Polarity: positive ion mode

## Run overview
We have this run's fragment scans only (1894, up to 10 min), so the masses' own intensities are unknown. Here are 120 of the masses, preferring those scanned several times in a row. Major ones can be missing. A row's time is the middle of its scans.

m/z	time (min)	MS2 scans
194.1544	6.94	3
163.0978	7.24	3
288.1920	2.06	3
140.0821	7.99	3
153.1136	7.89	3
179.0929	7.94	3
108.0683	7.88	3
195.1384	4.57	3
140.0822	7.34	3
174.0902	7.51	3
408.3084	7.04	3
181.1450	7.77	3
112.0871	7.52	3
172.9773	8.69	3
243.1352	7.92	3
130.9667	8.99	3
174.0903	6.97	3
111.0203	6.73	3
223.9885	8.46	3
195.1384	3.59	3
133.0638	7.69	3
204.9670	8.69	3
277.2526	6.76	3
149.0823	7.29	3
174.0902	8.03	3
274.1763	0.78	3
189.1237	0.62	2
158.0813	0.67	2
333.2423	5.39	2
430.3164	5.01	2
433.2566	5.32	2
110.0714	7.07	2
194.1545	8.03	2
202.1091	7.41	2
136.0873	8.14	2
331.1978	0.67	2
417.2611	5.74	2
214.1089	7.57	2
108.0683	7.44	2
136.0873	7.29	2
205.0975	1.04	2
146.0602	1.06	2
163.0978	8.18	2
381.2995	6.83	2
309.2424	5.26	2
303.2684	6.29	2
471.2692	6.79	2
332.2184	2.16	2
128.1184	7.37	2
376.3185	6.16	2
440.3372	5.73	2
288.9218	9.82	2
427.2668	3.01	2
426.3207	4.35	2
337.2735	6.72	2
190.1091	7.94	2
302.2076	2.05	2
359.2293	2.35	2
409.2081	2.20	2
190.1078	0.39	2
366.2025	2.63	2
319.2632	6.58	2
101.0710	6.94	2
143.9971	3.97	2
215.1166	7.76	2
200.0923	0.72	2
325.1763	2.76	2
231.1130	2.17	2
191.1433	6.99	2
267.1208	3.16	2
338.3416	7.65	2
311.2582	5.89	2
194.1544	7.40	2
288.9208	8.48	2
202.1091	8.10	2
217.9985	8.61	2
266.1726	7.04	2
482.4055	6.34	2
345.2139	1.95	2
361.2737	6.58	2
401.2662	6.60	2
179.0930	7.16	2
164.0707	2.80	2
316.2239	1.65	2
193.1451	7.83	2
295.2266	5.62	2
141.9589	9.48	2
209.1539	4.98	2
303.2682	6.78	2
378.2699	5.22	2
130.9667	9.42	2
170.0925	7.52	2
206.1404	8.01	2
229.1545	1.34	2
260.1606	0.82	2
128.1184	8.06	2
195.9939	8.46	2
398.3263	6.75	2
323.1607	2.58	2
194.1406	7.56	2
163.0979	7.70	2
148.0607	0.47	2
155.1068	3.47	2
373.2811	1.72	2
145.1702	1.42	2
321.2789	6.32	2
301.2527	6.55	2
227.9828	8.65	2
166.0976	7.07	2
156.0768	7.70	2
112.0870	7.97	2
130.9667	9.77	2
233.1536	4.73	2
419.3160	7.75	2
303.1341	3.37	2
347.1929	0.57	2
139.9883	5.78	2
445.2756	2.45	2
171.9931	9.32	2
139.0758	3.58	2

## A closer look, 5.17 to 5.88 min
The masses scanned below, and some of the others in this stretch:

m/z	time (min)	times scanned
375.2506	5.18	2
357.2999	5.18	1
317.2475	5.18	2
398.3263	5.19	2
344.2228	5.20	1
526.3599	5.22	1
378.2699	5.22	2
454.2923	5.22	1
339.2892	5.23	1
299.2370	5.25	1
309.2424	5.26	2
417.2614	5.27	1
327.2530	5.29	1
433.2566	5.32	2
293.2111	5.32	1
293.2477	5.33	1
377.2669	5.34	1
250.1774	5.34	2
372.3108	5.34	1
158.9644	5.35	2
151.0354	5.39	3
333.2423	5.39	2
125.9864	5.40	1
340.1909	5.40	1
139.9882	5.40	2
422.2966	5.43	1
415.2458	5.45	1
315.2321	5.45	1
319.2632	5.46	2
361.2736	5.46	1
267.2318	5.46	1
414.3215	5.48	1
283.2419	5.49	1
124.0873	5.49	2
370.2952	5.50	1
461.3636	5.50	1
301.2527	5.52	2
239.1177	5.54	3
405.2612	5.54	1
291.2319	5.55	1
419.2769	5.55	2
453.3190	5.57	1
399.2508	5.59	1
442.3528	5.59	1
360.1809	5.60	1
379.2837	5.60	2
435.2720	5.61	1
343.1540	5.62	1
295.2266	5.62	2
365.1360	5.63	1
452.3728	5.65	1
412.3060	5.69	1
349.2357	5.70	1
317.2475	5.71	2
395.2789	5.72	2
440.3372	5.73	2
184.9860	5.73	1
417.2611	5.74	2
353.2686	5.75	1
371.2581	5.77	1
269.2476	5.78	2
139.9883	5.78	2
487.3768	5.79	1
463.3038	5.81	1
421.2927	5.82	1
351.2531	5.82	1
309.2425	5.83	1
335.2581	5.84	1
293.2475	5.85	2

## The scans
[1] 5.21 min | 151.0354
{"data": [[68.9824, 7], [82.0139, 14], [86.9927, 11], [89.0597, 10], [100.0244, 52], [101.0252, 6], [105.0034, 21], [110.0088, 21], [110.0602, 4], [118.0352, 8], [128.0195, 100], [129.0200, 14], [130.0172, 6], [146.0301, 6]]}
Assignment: Likely magnesium adduct ion: MgC5H7N2O2+. Estimated probability 0.79.

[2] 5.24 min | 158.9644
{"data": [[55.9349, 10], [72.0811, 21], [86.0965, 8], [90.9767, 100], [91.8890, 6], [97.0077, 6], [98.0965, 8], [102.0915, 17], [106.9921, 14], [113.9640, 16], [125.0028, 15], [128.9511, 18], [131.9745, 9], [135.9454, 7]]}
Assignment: Reads as salt cluster ion. A better scan would help confirm this. Estimated probability 0.78.

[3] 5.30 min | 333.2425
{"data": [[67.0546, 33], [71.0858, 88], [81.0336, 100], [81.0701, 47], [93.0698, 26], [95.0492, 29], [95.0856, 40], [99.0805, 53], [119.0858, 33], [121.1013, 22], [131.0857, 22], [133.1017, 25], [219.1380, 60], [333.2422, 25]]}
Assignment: Ion formula C21H33O3+; adduct and structure open. Estimated probability 0.98.
Peak formulas, by exact mass:
  333.2422 C21H33O3+ (precursor)
  219.1380 C14H19O2+
  133.1017 C10H13+
  131.0857 C10H11+
  121.1013 C9H13+
  119.0858 C9H11+
  99.0805 C6H11O+
  95.0856 C7H11+
  95.0492 C6H7O+
  93.0698 C7H9+
  81.0701 C6H9+
  81.0336 C5H5O+
  71.0858 C5H11+
  67.0546 C5H7+

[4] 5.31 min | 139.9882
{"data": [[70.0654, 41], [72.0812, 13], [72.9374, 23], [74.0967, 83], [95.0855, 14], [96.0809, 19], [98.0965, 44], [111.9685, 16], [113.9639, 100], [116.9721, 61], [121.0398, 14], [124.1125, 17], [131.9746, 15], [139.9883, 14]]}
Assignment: Reads as inorganic or metal-containing ion. A better scan would help confirm this. Estimated probability 0.78.

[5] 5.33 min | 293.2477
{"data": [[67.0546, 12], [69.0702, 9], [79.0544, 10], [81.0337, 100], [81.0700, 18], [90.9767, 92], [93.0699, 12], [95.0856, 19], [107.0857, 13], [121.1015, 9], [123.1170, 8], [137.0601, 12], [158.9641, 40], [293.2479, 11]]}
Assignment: Ion formula probably C19H33O2+. The call may need more than this one scan. Estimated probability 0.68.
Peak formulas, by exact mass:
  293.2479 C19H33O2+ (precursor)
  137.0601 C8H9O2+
  123.1170 C9H15+
  121.1015 C9H13+
  107.0857 C8H11+
  95.0856 C7H11+
  93.0699 C7H9+
  81.0700 C6H9+
  81.0337 C5H5O+
  79.0544 C6H7+
  69.0702 C5H9+
  67.0546 C5H7+

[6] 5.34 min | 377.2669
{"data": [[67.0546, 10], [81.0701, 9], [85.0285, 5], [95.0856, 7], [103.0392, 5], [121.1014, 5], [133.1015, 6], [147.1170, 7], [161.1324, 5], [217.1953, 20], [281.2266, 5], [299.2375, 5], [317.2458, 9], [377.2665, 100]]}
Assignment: Ion formula probably C21H38NaO4+. Estimated probability 0.64.
Peak formulas, by exact mass:
  377.2665 C21H38NaO4+ (precursor)
  317.2458 C19H34NaO2+ loss of C2H4O2
  299.2375 C21H31O+
  281.2266 C21H29+
  217.1953 C16H25+
  161.1324 C12H17+
  147.1170 C11H15+
  133.1015 C10H13+
  121.1014 C9H13+
  103.0392 C4H7O3+
  95.0856 C7H11+
  85.0285 C4H5O2+
  81.0701 C6H9+
  67.0546 C5H7+

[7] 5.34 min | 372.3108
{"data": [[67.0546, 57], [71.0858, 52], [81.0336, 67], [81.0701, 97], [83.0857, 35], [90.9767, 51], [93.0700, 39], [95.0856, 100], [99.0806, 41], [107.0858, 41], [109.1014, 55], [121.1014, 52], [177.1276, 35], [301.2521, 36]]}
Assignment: Ion formula C21H42NO4+; adduct and structure open. Estimated probability 0.99.
Peak formulas, by exact mass:
  301.2521 C21H33O+
  177.1276 C12H17O+
  121.1014 C9H13+
  109.1014 C8H13+
  107.0858 C8H11+
  99.0806 C6H11O+
  95.0856 C7H11+
  93.0700 C7H9+
  83.0857 C6H11+
  81.0701 C6H9+
  81.0336 C5H5O+
  71.0858 C5H11+
  67.0546 C5H7+

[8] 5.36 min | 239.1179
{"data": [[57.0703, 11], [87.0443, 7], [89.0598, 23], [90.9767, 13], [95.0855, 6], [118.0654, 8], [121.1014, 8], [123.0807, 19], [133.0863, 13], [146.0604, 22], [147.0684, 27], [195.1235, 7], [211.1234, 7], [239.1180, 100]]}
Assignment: Likely formula C15H14N2O ([M+H]+, ion C15H15N2O+). A better scan would help confirm this. Estimated probability 0.71.
Peak formulas, by exact mass:
  239.1180 C15H15N2O+ (precursor)
  211.1234 C14H15N2+ loss of CO
  147.0684 C9H9NO+•
  146.0604 C9H8NO+ loss of C6H7N
  123.0807 C8H11O+
  118.0654 C8H8N+
  95.0855 C7H11+
  57.0703 C4H9+

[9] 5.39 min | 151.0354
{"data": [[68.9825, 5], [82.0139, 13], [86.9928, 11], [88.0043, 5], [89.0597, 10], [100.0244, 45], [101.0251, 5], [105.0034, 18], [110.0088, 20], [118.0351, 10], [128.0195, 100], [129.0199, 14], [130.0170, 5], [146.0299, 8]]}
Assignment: Likely magnesium adduct ion: MgC5H7N2O2+. Estimated probability 0.79.

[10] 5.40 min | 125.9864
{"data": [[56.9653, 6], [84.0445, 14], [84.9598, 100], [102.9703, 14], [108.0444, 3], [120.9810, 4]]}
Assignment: Likely calcium adduct ion: CaC3H4NO2+. Estimated probability 0.65.

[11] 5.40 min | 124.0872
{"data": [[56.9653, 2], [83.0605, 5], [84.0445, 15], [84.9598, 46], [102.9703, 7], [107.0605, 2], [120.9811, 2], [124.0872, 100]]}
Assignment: Ion formula probably C6H10N3+. The call may need more than this one scan.

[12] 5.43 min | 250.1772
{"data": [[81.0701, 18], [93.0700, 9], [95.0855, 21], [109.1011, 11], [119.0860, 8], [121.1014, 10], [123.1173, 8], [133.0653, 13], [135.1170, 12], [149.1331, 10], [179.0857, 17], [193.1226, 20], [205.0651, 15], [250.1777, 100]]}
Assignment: Ion formula probably C13H25NNaO2+. Another ion of the same compound would help confirm this. Estimated probability 0.85.
Peak formulas, by exact mass:
  250.1777 C13H25NNaO2+ (precursor)
  149.1331 C11H17+
  135.1170 C10H15+
  123.1173 C9H15+
  121.1014 C9H13+
  119.0860 C9H11+
  109.1011 C8H13+
  95.0855 C7H11+
  93.0700 C7H9+
  81.0701 C6H9+

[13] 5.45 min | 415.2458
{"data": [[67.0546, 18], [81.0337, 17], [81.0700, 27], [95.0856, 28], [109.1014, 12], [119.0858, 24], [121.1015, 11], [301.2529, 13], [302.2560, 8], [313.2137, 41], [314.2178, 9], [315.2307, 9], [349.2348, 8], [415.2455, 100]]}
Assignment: Likely formula C23H36O5 ([M+Na]+, ion C23H36NaO5+). Estimated probability 0.76.
Peak formulas, by exact mass:
  415.2455 C23H36NaO5+ (precursor)
  349.2348 C19H34NaO4+ loss of C4H2O
  315.2307 C19H32NaO2+
  313.2137 C19H30NaO2+
  301.2529 C21H33O+
  121.1015 C9H13+
  119.0858 C9H11+
  109.1014 C8H13+
  95.0856 C7H11+
  81.0700 C6H9+
  81.0337 C5H5O+
  67.0546 C5H7+

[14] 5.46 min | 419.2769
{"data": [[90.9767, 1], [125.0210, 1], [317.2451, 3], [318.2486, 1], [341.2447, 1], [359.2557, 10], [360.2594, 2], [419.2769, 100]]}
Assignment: Likely formula C23H40O5 ([M+Na]+, ion C23H40NaO5+). Estimated probability 0.97.
Peak formulas, by exact mass:
  419.2769 C23H40NaO5+ (precursor)
  359.2557 C21H36NaO3+ loss of C2H4O2
  341.2447 C21H34NaO2+ loss of C2H6O3
  317.2451 C19H34NaO2+
  125.0210 C4H6NaO3+
Possible structures for C23H40O5 [M+Na]+ (probability):
  4% CCCCCC=CCC=CCCCCCCCC(=O)C(O)C(O)COC(C)=O
  3% C=CCCCCCCCC(OC(C)=O)C1CC(OC(C)=O)C(CCCCC)O1
  3% CC(=O)OCC(O)CC(=O)CCCCCCCC=CCC=CCCCCCO (in silico)
  90% not listed

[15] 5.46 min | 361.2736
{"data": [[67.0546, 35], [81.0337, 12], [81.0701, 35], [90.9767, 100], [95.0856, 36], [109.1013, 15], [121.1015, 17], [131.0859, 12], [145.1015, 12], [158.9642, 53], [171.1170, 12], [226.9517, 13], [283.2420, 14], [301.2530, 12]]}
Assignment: Ion formula C23H37O3+; adduct and structure open. Estimated probability 0.93.
Peak formulas, by exact mass:
  301.2530 C21H33O+ loss of C2H4O2
  283.2420 C21H31+ loss of C2H6O3
  171.1170 C13H15+
  145.1015 C11H13+
  131.0859 C10H11+
  121.1015 C9H13+
  109.1013 C8H13+
  95.0856 C7H11+
  81.0701 C6H9+
  81.0337 C5H5O+
  67.0546 C5H7+

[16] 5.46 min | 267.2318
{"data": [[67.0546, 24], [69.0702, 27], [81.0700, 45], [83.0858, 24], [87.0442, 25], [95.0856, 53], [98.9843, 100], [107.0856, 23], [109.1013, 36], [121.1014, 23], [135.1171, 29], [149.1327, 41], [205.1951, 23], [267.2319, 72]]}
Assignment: Likely formula C17H30O2 ([M+H]+, ion C17H31O2+). Estimated probability 0.77.
Peak formulas, by exact mass:
  267.2319 C17H31O2+ (precursor)
  205.1951 C15H25+ loss of C2H6O2
  149.1327 C11H17+
  135.1171 C10H15+
  121.1014 C9H13+
  109.1013 C8H13+
  107.0856 C8H11+
  95.0856 C7H11+
  87.0442 C4H7O2+
  83.0858 C6H11+
  81.0700 C6H9+
  69.0702 C5H9+
  67.0546 C5H7+

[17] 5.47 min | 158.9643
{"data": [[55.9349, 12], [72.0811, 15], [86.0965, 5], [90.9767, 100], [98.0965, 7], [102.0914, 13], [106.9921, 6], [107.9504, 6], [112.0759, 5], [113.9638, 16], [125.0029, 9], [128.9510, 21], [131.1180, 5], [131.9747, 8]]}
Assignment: Reads as salt cluster ion. Estimated probability 0.80.

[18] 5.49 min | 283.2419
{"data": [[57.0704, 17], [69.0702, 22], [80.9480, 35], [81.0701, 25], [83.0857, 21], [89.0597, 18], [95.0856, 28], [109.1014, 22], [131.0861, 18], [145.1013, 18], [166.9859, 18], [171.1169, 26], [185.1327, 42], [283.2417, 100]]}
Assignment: Ion formula probably C21H31+. Estimated probability 0.63.
Peak formulas, by exact mass:
  283.2417 C21H31+ (precursor)
  185.1327 C14H17+ loss of C7H14
  171.1169 C13H15+
  145.1013 C11H13+
  131.0861 C10H11+
  109.1014 C8H13+
  95.0856 C7H11+
  83.0857 C6H11+
  81.0701 C6H9+
  69.0702 C5H9+
  57.0704 C4H9+

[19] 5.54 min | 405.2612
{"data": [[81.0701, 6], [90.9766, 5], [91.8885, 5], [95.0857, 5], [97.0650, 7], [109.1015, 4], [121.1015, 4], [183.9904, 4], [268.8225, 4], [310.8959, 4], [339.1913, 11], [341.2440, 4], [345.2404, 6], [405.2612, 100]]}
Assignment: Ion formula probably C22H38NaO5+.

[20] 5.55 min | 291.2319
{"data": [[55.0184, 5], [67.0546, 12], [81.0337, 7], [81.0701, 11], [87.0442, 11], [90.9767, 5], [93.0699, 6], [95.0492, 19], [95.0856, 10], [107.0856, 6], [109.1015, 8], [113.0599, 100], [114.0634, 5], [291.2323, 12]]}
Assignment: Ion formula C19H31O2+; adduct and structure open. Estimated probability 1.00.
Peak formulas, by exact mass:
  291.2323 C19H31O2+ (precursor)
  113.0599 C6H9O2+
  109.1015 C8H13+
  107.0856 C8H11+
  95.0856 C7H11+
  95.0492 C6H7O+
  93.0699 C7H9+
  87.0442 C4H7O2+
  81.0701 C6H9+
  81.0337 C5H5O+
  67.0546 C5H7+
  55.0184 C3H3O+

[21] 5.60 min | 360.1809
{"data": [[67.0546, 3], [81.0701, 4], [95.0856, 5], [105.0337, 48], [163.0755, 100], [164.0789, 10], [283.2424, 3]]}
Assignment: Tentatively Di(propylene glycol) dibenzoate, CC(COCC(C)OC(=O)c1ccccc1)OC(=O)c1ccccc1 (C20H22O5, [M+NH4]+). Estimated probability 0.61. Class: Benzene and substituted derivatives.
Peak formulas, by exact mass:
  163.0755 C10H11O2+
  105.0337 C7H5O+
  95.0856 C7H11+
Possible structures for C20H22O5 [M+NH4]+ (probability):
  61% Di(propylene glycol) dibenzoate, CC(COCC(C)OC(=O)c1ccccc1)OC(=O)c1ccccc1
  14% 2-(2-benzoyloxypropoxy)propyl benzoate, CC(COC(=O)c1ccccc1)OCC(C)OC(=O)c1ccccc1
  6% 2-(1-benzoyloxypropan-2-yloxy)propyl benzoate, CC(COC(=O)c1ccccc1)OC(C)COC(=O)c1ccccc1
  4% 3-(3-benzoyloxypropoxy)propyl benzoate, O=C(OCCCOCCCOC(=O)c1ccccc1)c1ccccc1
  15% not listed

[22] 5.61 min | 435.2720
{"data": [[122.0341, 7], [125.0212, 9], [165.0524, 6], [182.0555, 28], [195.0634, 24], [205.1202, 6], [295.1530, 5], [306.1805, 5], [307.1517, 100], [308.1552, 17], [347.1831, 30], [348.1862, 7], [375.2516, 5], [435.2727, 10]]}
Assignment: Likely formula C23H40O6 ([M+Na]+, ion C23H40NaO6+). Estimated probability 0.92.
Peak formulas, by exact mass:
  435.2727 C23H40NaO6+ (precursor)
  375.2516 C21H36NaO4+ loss of C2H4O2
  347.1831 C18H28NaO5+ loss of C5H12O
  307.1517 C15H24NaO5+
  295.1530 C14H24NaO5+
  205.1202 C11H18NaO2+
  195.0634 C8H12NaO4+
  165.0524 C7H10NaO3+
  125.0212 C4H6NaO3+

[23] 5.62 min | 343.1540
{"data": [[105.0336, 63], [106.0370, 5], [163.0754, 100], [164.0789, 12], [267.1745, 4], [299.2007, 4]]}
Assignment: Comes out with scan 21, and the two masses fit one molecule, C20H22O5, as [M+NH4]+ there and [M+H]+ here. That would make the ion C20H23O5+.
Peak formulas, by exact mass:
  163.0754 C10H11O2+
  105.0336 C7H5O+

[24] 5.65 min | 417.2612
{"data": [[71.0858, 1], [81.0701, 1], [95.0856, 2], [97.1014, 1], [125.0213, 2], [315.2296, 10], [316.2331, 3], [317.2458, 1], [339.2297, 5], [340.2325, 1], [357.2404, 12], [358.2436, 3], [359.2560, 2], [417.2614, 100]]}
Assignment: Likely formula C23H38O5 ([M+Na]+, ion C23H38NaO5+). Estimated probability 0.96.
Peak formulas, by exact mass:
  417.2614 C23H38NaO5+ (precursor)
  359.2560 C21H36NaO3+ loss of C2H2O2
  357.2404 C21H34NaO3+ loss of C2H4O2
  339.2297 C21H32NaO2+ loss of C2H6O3
  317.2458 C19H34NaO2+
  315.2296 C19H32NaO2+
  125.0213 C4H6NaO3+
  97.1014 C7H13+
  95.0856 C7H11+
  81.0701 C6H9+
  71.0858 C5H11+

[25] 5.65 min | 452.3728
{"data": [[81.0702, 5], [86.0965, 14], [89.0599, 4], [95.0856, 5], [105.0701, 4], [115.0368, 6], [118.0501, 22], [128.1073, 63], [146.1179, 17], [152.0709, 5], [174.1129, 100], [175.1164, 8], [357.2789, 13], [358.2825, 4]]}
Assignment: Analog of FA 19:1 amide of leucine; mass difference +42.0106, +C2H2O. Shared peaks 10, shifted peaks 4. Formula C27H49NO4, [M+H]+. The link is tentative.
Peak formulas, by exact mass:
  174.1129 C8H16NO3+
  128.1073 C7H14NO+
  95.0856 C7H11+
  86.0965 C5H12N+
  81.0702 C6H9+

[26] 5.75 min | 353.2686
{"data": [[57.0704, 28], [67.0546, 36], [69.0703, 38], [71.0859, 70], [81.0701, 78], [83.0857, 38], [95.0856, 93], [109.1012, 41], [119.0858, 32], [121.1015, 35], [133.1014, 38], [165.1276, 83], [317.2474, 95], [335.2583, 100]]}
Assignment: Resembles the [M+H]+ spectrum of FA 18:2;O (m/z 297.2424); the precursor differs by +C3H4O. 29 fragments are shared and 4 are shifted. So [M+H]+ of C21H36O4. Treat the relationship as a lead only.
Peak formulas, by exact mass:
  335.2583 C21H35O3+ loss of H2O
  317.2474 C21H33O2+ loss of 2 H2O
  165.1276 C11H17O+
  133.1014 C10H13+
  121.1015 C9H13+
  119.0858 C9H11+
  109.1012 C8H13+
  95.0856 C7H11+
  83.0857 C6H11+
  81.0701 C6H9+
  71.0859 C5H11+
  69.0703 C5H9+
  67.0546 C5H7+
  57.0704 C4H9+

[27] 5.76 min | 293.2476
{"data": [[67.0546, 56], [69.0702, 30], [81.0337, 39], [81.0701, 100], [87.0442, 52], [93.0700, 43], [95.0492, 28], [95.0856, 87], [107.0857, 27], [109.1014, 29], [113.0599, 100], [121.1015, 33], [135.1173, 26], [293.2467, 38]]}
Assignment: Ion formula C19H33O2+; adduct and structure open. Estimated probability 1.00.
Peak formulas, by exact mass:
  293.2467 C19H33O2+ (precursor)
  135.1173 C10H15+
  121.1015 C9H13+
  113.0599 C6H9O2+
  109.1014 C8H13+
  107.0857 C8H11+
  95.0856 C7H11+
  95.0492 C6H7O+
  93.0700 C7H9+
  87.0442 C4H7O2+
  81.0701 C6H9+
  81.0337 C5H5O+
  69.0702 C5H9+
  67.0546 C5H7+
Possible structures for C19H32O2 [M+H]+ (probability):
  8% 1-hydroxynonadeca-2,5,10-trien-4-one, CCCCCCCCC=CCCCC=CC(=O)C=CCO
  92% not listed

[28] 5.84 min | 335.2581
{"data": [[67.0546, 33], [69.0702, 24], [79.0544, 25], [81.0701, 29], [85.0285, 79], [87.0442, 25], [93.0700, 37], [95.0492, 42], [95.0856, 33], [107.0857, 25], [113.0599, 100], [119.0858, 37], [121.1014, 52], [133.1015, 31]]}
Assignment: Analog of FA 18:4; mass difference +58.0419, +C3H6O. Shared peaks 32, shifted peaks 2. Ion C21H35O3+, neutral C21H34O3. The link is tentative.
Peak formulas, by exact mass:
  133.1015 C10H13+
  121.1014 C9H13+
  119.0858 C9H11+
  107.0857 C8H11+
  95.0856 C7H11+
  95.0492 C6H7O+
  93.0700 C7H9+
  81.0701 C6H9+
  79.0544 C6H7+
  69.0702 C5H9+
  67.0546 C5H7+

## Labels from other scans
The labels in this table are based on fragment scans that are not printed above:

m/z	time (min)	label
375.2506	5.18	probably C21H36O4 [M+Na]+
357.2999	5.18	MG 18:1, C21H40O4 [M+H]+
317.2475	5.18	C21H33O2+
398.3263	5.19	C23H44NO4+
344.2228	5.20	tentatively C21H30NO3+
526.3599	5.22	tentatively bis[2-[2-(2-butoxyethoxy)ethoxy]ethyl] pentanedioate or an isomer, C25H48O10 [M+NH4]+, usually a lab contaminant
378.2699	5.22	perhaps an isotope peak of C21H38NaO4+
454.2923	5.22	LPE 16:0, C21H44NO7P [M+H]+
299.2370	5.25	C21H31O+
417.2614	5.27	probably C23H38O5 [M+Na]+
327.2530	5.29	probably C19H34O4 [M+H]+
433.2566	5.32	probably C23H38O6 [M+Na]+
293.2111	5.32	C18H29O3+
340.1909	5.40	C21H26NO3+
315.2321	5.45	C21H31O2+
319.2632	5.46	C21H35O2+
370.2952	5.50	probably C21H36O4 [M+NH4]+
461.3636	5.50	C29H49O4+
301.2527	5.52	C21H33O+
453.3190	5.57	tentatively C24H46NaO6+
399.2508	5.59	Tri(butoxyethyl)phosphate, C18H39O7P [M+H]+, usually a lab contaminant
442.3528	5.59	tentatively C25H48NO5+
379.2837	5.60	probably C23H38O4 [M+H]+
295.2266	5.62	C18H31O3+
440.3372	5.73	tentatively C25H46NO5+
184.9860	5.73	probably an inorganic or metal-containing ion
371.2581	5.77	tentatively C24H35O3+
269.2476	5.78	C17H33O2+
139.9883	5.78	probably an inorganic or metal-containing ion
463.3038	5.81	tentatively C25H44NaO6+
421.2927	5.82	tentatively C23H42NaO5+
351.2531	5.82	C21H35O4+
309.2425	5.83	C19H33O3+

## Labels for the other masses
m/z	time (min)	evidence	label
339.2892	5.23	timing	probably [M+H-H2O]+ of the molecule that gives 357.2999 (MG 18:1)
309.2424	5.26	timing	probably [M+H-H2O]+ of the molecule that gives 327.2530 (C19H34O4)
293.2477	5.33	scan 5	tentatively C19H33O2+
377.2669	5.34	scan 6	tentatively C21H38NaO4+
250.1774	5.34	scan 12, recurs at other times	tentatively C13H25NNaO2+ (perhaps background, or a peak's tail)
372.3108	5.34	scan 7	C21H42NO4+
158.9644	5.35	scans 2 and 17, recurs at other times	probably a salt cluster ion (perhaps background, or a peak's tail)
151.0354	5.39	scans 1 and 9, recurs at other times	probably a magnesium adduct ion (perhaps background, or a peak's tail)
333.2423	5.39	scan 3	C21H33O3+
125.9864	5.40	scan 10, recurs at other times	probably a calcium adduct ion (perhaps background, or a peak's tail)
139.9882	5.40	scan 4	probably an inorganic or metal-containing ion
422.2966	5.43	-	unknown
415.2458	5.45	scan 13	probably C23H36O5 [M+Na]+
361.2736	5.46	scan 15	C23H37O3+
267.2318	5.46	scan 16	probably C17H30O2 [M+H]+
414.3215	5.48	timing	probably [M+NH4]+ of the molecule that gives 419.2769 (C23H40O5)
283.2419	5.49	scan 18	tentatively C21H31+
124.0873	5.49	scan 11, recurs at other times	tentatively C6H10N3+ (perhaps background, or a peak's tail)
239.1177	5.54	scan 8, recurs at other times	probably C15H14N2O [M+H]+ (perhaps background, or a peak's tail)
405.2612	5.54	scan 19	tentatively C22H38NaO5+
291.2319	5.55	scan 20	C19H31O2+
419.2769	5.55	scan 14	probably C23H40O5 [M+Na]+
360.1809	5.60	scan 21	tentatively Di(propylene glycol) dibenzoate, C20H22O5 [M+NH4]+, usually a lab contaminant
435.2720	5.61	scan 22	probably C23H40O6 [M+Na]+
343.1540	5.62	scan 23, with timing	probably [M+H]+ of the molecule that gives 360.1809 (tentatively Di(propylene glycol) dibenzoate), usually a lab contaminant
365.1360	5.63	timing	probably [M+Na]+ of the molecule that gives 360.1809 (tentatively Di(propylene glycol) dibenzoate), usually a lab contaminant
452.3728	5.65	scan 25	probably C27H49NO4 [M+H]+
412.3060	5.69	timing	probably [M+NH4]+ of the molecule that gives 417.2611 (C23H38O5)
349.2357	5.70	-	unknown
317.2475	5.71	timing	probably [M+H-2H2O]+ of the molecule that gives 353.2686 (C21H36O4)
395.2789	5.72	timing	probably [M+H]+ of the molecule that gives 417.2611 (C23H38O5)
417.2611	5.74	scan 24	probably C23H38O5 [M+Na]+
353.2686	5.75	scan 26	probably C21H36O4 [M+H]+
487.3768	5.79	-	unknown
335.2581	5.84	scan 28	C21H35O3+
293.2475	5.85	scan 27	C19H33O2+

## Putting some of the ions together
- At 5.18 min, 2 masses probably come from one molecule, MG 18:1 (C21H40O4): 357.2999 [M+H]+ and 339.2892 [M+H-H2O]+.
- At 5.29 min, 2 masses probably come from one molecule, C19H34O4: 327.2530 [M+H]+ and 309.2424 [M+H-H2O]+.
- At 5.55 min, 2 masses probably come from one molecule, C23H40O5: 419.2769 [M+Na]+ and 414.3215 [M+NH4]+.
- At 5.60 min, 3 masses probably come from one molecule, tentatively Di(propylene glycol) dibenzoate (C20H22O5), usually a lab contaminant: 360.1809 [M+NH4]+, 343.1540 [M+H]+ and 365.1360 [M+Na]+.
- At 5.74 min, 3 masses probably come from one molecule, C23H38O5: 417.2611 [M+Na]+, 395.2789 [M+H]+ and 412.3060 [M+NH4]+.
- At 5.75 min, 2 masses probably come from one molecule, C21H36O4: 353.2686 [M+H]+ and 317.2475 [M+H-2H2O]+.